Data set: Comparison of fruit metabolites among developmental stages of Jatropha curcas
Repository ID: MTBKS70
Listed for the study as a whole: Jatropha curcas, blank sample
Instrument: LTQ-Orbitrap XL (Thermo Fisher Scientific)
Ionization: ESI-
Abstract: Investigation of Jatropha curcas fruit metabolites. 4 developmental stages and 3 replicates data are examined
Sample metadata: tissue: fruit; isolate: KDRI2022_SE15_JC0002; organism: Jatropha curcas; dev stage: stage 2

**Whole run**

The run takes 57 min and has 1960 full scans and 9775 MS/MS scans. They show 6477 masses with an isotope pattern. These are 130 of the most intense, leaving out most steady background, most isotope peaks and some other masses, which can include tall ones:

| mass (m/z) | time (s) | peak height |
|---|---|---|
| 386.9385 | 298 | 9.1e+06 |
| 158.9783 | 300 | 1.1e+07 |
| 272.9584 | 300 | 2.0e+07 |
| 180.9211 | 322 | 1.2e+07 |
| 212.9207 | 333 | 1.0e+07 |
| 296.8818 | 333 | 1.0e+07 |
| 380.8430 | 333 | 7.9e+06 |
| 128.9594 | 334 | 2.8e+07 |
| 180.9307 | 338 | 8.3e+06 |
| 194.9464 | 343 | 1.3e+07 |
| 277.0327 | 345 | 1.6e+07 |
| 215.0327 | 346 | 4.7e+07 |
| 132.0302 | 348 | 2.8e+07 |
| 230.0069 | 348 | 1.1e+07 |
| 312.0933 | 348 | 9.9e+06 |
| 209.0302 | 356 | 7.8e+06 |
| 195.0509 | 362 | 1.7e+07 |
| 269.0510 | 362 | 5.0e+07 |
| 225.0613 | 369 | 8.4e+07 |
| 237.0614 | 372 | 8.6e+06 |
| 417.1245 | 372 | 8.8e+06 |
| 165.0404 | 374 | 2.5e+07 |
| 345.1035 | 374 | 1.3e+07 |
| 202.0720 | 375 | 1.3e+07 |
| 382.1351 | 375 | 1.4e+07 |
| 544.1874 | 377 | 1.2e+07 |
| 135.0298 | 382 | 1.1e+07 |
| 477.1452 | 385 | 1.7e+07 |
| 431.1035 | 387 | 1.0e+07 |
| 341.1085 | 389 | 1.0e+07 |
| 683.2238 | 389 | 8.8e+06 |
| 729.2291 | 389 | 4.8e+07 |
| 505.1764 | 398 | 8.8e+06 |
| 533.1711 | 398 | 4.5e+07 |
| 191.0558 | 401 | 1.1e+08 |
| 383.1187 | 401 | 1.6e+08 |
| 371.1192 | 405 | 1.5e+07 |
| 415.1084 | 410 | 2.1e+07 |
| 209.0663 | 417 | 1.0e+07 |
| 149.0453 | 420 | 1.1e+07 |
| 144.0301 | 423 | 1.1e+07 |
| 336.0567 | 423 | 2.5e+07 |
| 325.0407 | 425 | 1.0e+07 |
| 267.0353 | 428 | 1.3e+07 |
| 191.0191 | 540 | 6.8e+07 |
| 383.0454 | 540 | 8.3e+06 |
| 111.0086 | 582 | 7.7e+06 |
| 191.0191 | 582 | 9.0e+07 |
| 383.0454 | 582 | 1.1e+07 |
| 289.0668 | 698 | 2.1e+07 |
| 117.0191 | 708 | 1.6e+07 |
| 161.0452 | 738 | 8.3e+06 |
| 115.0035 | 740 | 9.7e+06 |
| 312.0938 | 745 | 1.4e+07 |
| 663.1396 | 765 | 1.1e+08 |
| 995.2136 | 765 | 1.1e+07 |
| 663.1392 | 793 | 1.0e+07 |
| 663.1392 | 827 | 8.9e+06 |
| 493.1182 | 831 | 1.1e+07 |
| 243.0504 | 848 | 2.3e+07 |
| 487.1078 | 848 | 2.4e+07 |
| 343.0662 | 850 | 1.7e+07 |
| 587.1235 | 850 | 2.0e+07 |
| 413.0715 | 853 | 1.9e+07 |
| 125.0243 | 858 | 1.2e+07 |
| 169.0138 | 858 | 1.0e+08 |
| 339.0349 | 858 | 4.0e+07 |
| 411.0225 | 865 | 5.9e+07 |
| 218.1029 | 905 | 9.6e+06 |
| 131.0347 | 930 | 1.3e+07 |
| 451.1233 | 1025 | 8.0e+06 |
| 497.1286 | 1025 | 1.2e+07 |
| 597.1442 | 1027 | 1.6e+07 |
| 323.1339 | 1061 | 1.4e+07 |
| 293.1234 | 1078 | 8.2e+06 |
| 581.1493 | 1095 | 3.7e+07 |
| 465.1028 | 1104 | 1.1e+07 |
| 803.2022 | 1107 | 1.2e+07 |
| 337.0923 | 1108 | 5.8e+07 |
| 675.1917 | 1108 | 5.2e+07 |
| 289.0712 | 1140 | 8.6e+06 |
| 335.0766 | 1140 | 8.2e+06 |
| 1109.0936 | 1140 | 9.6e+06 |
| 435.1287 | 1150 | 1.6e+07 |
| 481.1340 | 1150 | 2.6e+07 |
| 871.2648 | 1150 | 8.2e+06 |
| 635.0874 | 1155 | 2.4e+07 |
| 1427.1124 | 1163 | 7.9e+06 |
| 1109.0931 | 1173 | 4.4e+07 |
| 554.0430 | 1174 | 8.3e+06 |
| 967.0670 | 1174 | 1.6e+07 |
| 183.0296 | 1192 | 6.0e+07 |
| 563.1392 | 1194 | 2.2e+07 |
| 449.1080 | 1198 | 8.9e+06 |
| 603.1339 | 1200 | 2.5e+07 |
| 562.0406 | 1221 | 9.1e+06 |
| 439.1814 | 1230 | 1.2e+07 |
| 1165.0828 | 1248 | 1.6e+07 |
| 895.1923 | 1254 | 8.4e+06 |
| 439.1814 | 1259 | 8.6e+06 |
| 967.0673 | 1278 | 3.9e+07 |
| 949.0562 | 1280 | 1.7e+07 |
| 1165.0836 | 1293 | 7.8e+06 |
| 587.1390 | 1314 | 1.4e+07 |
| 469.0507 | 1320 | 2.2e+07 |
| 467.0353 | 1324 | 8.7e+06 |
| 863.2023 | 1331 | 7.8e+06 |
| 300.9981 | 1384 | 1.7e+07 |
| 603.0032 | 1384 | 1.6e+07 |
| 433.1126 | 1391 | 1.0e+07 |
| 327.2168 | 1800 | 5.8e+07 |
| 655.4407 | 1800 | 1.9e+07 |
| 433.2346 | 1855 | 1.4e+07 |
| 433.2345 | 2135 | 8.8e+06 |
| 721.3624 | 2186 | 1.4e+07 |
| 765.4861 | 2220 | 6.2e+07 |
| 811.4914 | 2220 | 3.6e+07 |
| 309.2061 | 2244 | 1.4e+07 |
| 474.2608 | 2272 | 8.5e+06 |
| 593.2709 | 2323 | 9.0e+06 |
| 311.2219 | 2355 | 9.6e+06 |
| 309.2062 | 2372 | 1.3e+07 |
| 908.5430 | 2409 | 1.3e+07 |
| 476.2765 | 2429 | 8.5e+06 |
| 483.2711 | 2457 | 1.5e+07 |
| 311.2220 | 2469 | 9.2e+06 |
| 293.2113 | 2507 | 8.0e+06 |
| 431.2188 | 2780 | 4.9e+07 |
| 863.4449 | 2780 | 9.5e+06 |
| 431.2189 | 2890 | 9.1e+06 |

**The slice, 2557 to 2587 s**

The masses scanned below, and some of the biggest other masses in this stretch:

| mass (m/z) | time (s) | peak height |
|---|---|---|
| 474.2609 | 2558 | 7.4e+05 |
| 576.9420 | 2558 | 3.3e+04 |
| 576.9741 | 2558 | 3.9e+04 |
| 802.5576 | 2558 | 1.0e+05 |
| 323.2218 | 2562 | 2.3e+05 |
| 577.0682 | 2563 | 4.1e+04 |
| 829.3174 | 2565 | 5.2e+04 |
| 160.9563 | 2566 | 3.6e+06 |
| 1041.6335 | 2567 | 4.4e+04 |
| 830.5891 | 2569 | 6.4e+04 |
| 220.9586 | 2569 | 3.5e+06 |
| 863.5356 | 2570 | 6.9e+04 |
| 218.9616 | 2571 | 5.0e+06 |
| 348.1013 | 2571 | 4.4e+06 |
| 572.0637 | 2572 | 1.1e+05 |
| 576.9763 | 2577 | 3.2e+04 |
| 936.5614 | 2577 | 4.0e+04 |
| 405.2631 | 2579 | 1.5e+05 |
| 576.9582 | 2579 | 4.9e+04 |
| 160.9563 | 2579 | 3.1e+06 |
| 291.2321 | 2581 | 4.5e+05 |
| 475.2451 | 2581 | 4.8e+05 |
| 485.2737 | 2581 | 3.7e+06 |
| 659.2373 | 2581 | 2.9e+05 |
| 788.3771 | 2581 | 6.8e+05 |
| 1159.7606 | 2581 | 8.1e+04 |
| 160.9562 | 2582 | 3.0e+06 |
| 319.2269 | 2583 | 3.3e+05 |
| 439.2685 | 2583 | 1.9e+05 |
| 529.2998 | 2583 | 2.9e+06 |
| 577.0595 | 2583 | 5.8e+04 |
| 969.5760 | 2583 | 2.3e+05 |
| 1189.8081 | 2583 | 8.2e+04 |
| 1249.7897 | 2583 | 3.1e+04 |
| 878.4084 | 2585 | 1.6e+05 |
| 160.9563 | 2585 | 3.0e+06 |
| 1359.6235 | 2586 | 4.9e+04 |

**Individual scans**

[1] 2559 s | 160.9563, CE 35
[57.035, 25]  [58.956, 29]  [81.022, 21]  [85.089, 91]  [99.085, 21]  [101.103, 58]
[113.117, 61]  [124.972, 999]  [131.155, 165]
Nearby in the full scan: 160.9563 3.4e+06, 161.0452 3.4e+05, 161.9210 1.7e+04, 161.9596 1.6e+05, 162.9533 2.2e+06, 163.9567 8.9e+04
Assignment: Best ion formula, uncertain: C6H3Cl2O-. A better scan would help confirm this. Some main peaks are unassigned, so the spectrum may be mixed.

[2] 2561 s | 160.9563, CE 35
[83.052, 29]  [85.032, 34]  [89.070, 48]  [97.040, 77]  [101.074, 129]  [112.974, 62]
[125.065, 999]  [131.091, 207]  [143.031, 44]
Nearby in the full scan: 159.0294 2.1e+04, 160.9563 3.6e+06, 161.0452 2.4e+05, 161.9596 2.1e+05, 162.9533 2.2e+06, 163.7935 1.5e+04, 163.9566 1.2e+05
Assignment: Best ion formula, uncertain: C6H3Cl2O-. A better scan would help confirm this. Some main peaks are unassigned, so the spectrum may be mixed.

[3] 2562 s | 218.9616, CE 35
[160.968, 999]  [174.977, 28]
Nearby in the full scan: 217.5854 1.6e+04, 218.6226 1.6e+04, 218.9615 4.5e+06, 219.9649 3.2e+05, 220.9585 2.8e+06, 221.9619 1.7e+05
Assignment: Ion formula C8H5Cl2O3-; adduct and structure open. A better scan would help confirm this. Some main peaks are unassigned, so the spectrum may be mixed.

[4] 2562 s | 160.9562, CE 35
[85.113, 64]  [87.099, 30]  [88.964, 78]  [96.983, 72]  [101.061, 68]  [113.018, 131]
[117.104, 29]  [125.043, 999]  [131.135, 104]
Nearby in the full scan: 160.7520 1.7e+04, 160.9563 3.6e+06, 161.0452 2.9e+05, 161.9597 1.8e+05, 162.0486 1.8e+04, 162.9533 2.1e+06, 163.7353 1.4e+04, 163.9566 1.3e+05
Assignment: Best ion formula, uncertain: C6H3Cl2O-. A better scan would help confirm this. Some main peaks are unassigned, so the spectrum may be mixed.

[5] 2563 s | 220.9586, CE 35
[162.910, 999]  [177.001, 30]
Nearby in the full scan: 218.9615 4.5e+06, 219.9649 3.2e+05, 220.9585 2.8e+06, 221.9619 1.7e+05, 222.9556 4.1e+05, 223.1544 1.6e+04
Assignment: Ion formula C8H5Cl2O3-; adduct and structure open. The selected precursor is its M+2 isotope peak.

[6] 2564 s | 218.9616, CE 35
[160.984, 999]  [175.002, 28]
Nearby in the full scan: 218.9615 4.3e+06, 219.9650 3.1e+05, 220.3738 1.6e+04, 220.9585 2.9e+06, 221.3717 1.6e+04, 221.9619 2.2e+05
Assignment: Best ion formula, uncertain: C8H5Cl2O3-. Some main peaks are unassigned, so the spectrum may be mixed.

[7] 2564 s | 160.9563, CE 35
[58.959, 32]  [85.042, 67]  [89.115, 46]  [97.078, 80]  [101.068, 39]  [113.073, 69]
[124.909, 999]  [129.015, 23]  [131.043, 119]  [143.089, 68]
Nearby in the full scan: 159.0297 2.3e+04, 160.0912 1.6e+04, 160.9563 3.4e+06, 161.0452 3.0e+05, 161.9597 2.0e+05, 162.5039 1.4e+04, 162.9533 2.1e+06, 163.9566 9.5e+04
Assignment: Best ion formula, uncertain: C6H3Cl2O-. A better scan would help confirm this. Some main peaks are unassigned, so the spectrum may be mixed.

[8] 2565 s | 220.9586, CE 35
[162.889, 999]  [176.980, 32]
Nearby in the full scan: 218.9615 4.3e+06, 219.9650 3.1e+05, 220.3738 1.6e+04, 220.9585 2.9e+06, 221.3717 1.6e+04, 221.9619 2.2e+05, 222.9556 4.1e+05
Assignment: Best ion formula, uncertain: C8H5Cl2O3-. The selected precursor is its M+2 isotope peak.

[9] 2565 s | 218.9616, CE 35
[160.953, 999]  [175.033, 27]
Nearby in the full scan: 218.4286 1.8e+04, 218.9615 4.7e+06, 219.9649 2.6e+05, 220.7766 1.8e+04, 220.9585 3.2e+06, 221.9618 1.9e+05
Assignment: Best ion formula, uncertain: C8H5Cl2O3-. Some main peaks are unassigned, so the spectrum may be mixed.

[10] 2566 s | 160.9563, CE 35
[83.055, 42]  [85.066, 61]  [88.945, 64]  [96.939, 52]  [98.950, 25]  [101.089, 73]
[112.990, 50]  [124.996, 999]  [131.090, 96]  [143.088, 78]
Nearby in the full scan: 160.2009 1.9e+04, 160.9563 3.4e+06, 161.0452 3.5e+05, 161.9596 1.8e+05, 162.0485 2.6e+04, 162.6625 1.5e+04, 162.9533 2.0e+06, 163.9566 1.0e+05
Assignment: Best ion formula, uncertain: C6H3Cl2O-. A better scan would help confirm this. Some main peaks are unassigned, so the spectrum may be mixed.

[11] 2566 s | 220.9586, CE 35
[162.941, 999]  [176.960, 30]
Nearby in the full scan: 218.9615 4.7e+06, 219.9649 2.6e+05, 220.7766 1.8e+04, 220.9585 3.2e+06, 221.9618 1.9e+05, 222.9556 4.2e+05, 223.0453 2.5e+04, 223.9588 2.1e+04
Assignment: Best ion formula, uncertain: C8H5Cl2O3-. The selected precursor is its M+2 isotope peak.

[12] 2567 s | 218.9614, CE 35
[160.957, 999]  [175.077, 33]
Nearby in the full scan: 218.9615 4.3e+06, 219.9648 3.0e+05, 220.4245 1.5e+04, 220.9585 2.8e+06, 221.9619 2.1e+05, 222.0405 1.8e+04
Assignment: [M-H]- of C8H6Cl2O3; best candidate, uncertain: 2,4-Dichlorophenoxyacetic acid, O=C(O)COc1ccc(Cl)cc1Cl. (p = 0.56). Likely class: Benzene and substituted derivatives.
Ranked candidates for C8H6Cl2O3 [M-H]-:
- 2,4-Dichlorophenoxyacetic acid, O=C(O)COc1ccc(Cl)cc1Cl: 0.56
- other: 0.44
Annotated peaks:
- m/z 160.957 C6H3Cl2O- (loss of C2H2O2)

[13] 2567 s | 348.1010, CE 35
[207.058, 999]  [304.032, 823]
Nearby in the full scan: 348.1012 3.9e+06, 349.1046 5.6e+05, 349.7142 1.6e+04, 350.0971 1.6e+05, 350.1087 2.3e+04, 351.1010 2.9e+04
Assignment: Tentatively Ampicillin, CC1(C)SC2C(NC(=O)C(N)c3ccccc3)C(=O)N2C1C(=O)O or a related isomer (C16H19N3O4S, [M-H]-). (p = 0.63).
Ranked candidates for C16H19N3O4S [M-H]-:
- Ampicillin, CC1(C)SC2C(NC(=O)C(N)c3ccccc3)C(=O)N2C1C(=O)O: 0.37
- other: 0.63

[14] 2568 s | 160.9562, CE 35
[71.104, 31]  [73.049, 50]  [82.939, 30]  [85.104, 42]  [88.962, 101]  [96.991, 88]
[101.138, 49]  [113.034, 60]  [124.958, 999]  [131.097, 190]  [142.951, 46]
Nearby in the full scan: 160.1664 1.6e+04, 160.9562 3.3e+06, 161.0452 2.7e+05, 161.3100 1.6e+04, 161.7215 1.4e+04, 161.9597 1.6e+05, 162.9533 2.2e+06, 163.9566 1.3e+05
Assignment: Best ion formula, uncertain: C6H3Cl2O-. A better scan would help confirm this. Some main peaks are unassigned, so the spectrum may be mixed.

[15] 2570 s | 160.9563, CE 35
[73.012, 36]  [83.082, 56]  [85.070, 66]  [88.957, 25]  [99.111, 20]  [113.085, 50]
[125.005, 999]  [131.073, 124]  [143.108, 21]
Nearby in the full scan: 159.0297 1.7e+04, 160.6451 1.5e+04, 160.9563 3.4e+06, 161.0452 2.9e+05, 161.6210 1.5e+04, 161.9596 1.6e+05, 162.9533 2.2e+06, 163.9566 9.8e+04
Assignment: Best ion formula, uncertain: C6H3Cl2O-. A better scan would help confirm this. Some main peaks are unassigned, so the spectrum may be mixed.

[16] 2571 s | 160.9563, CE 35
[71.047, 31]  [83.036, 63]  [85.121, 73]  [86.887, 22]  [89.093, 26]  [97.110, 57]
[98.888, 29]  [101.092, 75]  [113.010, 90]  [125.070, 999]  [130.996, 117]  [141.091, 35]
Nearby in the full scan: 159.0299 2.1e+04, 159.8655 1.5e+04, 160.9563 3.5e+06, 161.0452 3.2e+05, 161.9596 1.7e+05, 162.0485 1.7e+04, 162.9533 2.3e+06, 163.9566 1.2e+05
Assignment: Best ion formula, uncertain: C6H3Cl2O-. May be an in-source fragment. Some main peaks are unassigned, so the spectrum may be mixed.

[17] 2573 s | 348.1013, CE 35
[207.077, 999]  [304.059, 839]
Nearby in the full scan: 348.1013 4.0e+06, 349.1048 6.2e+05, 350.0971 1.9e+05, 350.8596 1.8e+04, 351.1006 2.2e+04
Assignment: Tentatively Ampicillin, CC1(C)SC2C(NC(=O)C(N)c3ccccc3)C(=O)N2C1C(=O)O or a related isomer (C16H19N3O4S, [M-H]-). A better scan would help confirm this. (p = 0.56).
Annotated peaks:
- m/z 207.077 C10H11N2O3-

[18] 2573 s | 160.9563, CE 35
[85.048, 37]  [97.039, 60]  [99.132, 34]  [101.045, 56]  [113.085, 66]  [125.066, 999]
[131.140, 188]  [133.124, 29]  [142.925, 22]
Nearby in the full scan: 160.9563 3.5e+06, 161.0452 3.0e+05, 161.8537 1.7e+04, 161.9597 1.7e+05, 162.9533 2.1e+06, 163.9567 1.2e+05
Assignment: Best ion formula, uncertain: C6H3Cl2O-. May be an in-source fragment. Some main peaks are unassigned, so the spectrum may be mixed.

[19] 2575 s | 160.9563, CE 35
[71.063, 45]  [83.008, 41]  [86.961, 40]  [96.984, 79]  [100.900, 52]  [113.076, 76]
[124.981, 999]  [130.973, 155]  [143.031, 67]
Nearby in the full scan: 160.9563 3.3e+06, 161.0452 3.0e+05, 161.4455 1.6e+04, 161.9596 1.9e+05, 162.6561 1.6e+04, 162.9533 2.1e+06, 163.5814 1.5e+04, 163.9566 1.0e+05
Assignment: Best ion formula, uncertain: C6H3Cl2O-. May be an in-source fragment. (p = 0.73).
Annotated peaks:
- m/z 96.984 C5H2Cl- (loss of CHClO)

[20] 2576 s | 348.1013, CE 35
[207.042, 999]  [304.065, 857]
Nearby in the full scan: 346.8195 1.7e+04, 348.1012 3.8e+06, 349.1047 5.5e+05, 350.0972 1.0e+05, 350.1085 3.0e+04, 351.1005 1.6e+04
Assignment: Tentatively Ampicillin, CC1(C)SC2C(NC(=O)C(N)c3ccccc3)C(=O)N2C1C(=O)O or a related isomer (C16H19N3O4S, [M-H]-). A better scan would help confirm this. (p = 0.56).
Annotated peaks:
- m/z 207.042 C9H7N2O4-
- m/z 304.065 C15H14NO4S- (loss of CH4N2)

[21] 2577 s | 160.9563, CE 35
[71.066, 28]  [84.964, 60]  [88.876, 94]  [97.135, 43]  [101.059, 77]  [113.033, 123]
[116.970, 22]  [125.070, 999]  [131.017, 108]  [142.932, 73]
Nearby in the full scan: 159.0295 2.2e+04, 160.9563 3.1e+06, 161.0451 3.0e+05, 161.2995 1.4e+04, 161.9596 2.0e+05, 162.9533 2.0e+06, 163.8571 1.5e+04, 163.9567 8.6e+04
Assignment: Best ion formula, uncertain: C6H3Cl2O-. May be an in-source fragment. Some main peaks are unassigned, so the spectrum may be mixed.

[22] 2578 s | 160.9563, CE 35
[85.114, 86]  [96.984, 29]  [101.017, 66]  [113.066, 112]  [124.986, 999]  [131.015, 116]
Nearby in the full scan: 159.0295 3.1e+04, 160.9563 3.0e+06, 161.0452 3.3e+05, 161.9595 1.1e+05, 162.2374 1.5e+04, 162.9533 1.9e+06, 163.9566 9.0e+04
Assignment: Best ion formula, uncertain: C6H3Cl2O-. May be an in-source fragment. Some main peaks are unassigned, so the spectrum may be mixed.

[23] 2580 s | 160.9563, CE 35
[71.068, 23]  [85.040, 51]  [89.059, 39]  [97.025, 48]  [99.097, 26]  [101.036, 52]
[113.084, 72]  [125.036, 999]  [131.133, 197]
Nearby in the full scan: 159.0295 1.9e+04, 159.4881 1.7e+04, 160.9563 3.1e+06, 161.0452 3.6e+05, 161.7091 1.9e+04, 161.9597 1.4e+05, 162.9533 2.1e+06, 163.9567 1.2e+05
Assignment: Best ion formula, uncertain: C6H3Cl2O-. May be an in-source fragment. Some main peaks are unassigned, so the spectrum may be mixed.

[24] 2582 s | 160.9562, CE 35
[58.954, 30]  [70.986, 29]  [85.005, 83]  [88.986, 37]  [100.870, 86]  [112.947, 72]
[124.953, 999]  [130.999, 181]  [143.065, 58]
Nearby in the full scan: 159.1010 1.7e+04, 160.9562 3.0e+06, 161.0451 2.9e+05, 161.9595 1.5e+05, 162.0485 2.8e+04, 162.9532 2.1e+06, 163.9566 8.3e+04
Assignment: Ion formula C6H3Cl2O-; adduct and structure open. May be an in-source fragment. Some main peaks are unassigned, so the spectrum may be mixed.

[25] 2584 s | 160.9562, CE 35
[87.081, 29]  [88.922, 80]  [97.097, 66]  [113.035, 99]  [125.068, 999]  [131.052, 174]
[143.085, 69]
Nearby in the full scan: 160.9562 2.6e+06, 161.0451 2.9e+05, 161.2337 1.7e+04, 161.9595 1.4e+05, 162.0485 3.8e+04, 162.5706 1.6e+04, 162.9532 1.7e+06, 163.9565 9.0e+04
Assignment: Ion formula C6H3Cl2O-; adduct and structure open. May be an in-source fragment. Some main peaks are unassigned, so the spectrum may be mixed.

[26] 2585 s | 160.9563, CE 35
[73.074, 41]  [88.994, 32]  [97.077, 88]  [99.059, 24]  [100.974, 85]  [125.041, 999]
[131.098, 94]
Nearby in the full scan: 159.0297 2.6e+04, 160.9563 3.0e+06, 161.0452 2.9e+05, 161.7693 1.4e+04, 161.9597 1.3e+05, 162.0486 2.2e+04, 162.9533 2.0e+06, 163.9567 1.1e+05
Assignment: Ion formula C6H3Cl2O-; adduct and structure open. May be an in-source fragment. Some main peaks are unassigned, so the spectrum may be mixed.

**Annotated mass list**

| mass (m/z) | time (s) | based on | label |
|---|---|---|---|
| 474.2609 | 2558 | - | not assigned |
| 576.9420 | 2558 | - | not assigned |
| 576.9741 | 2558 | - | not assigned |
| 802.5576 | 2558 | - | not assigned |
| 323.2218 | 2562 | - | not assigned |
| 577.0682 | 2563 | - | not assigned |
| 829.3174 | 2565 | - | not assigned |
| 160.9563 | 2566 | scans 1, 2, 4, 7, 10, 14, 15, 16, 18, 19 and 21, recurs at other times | tentatively C6H3Cl2O- (the spectrum may be mixed) (perhaps background, or a peak's tail) |
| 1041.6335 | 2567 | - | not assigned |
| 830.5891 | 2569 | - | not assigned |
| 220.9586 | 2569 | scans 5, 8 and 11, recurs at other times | perhaps an isotope peak of C8H5Cl2O3- (perhaps background, or a peak's tail) |
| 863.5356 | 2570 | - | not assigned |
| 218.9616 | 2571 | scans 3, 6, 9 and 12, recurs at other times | tentatively 2,4-Dichlorophenoxyacetic acid, C8H6Cl2O3 [M-H]- (perhaps background, or a peak's tail) |
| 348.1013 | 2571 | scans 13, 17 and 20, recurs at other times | tentatively Ampicillin or an isomer, C16H19N3O4S [M-H]- (perhaps background, or a peak's tail) |
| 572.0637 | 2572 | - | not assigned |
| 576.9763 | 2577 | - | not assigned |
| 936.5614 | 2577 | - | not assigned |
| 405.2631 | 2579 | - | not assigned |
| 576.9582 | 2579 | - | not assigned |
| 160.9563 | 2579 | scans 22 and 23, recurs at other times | tentatively C6H3Cl2O- (the spectrum may be mixed) (perhaps background, or a peak's tail) |
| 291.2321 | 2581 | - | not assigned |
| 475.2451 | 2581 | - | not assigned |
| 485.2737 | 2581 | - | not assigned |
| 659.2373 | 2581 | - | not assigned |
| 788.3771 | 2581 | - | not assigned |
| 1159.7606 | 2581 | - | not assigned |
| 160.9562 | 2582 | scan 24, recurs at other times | probably C6H3Cl2O- (the spectrum may be mixed) (perhaps background, or a peak's tail) |
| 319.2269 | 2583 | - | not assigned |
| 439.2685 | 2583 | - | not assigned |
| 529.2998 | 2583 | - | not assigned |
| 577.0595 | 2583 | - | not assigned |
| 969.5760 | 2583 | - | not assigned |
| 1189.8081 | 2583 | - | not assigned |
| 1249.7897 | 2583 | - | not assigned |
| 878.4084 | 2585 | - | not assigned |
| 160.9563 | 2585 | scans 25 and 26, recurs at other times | probably C6H3Cl2O- (the spectrum may be mixed) (perhaps background, or a peak's tail) |
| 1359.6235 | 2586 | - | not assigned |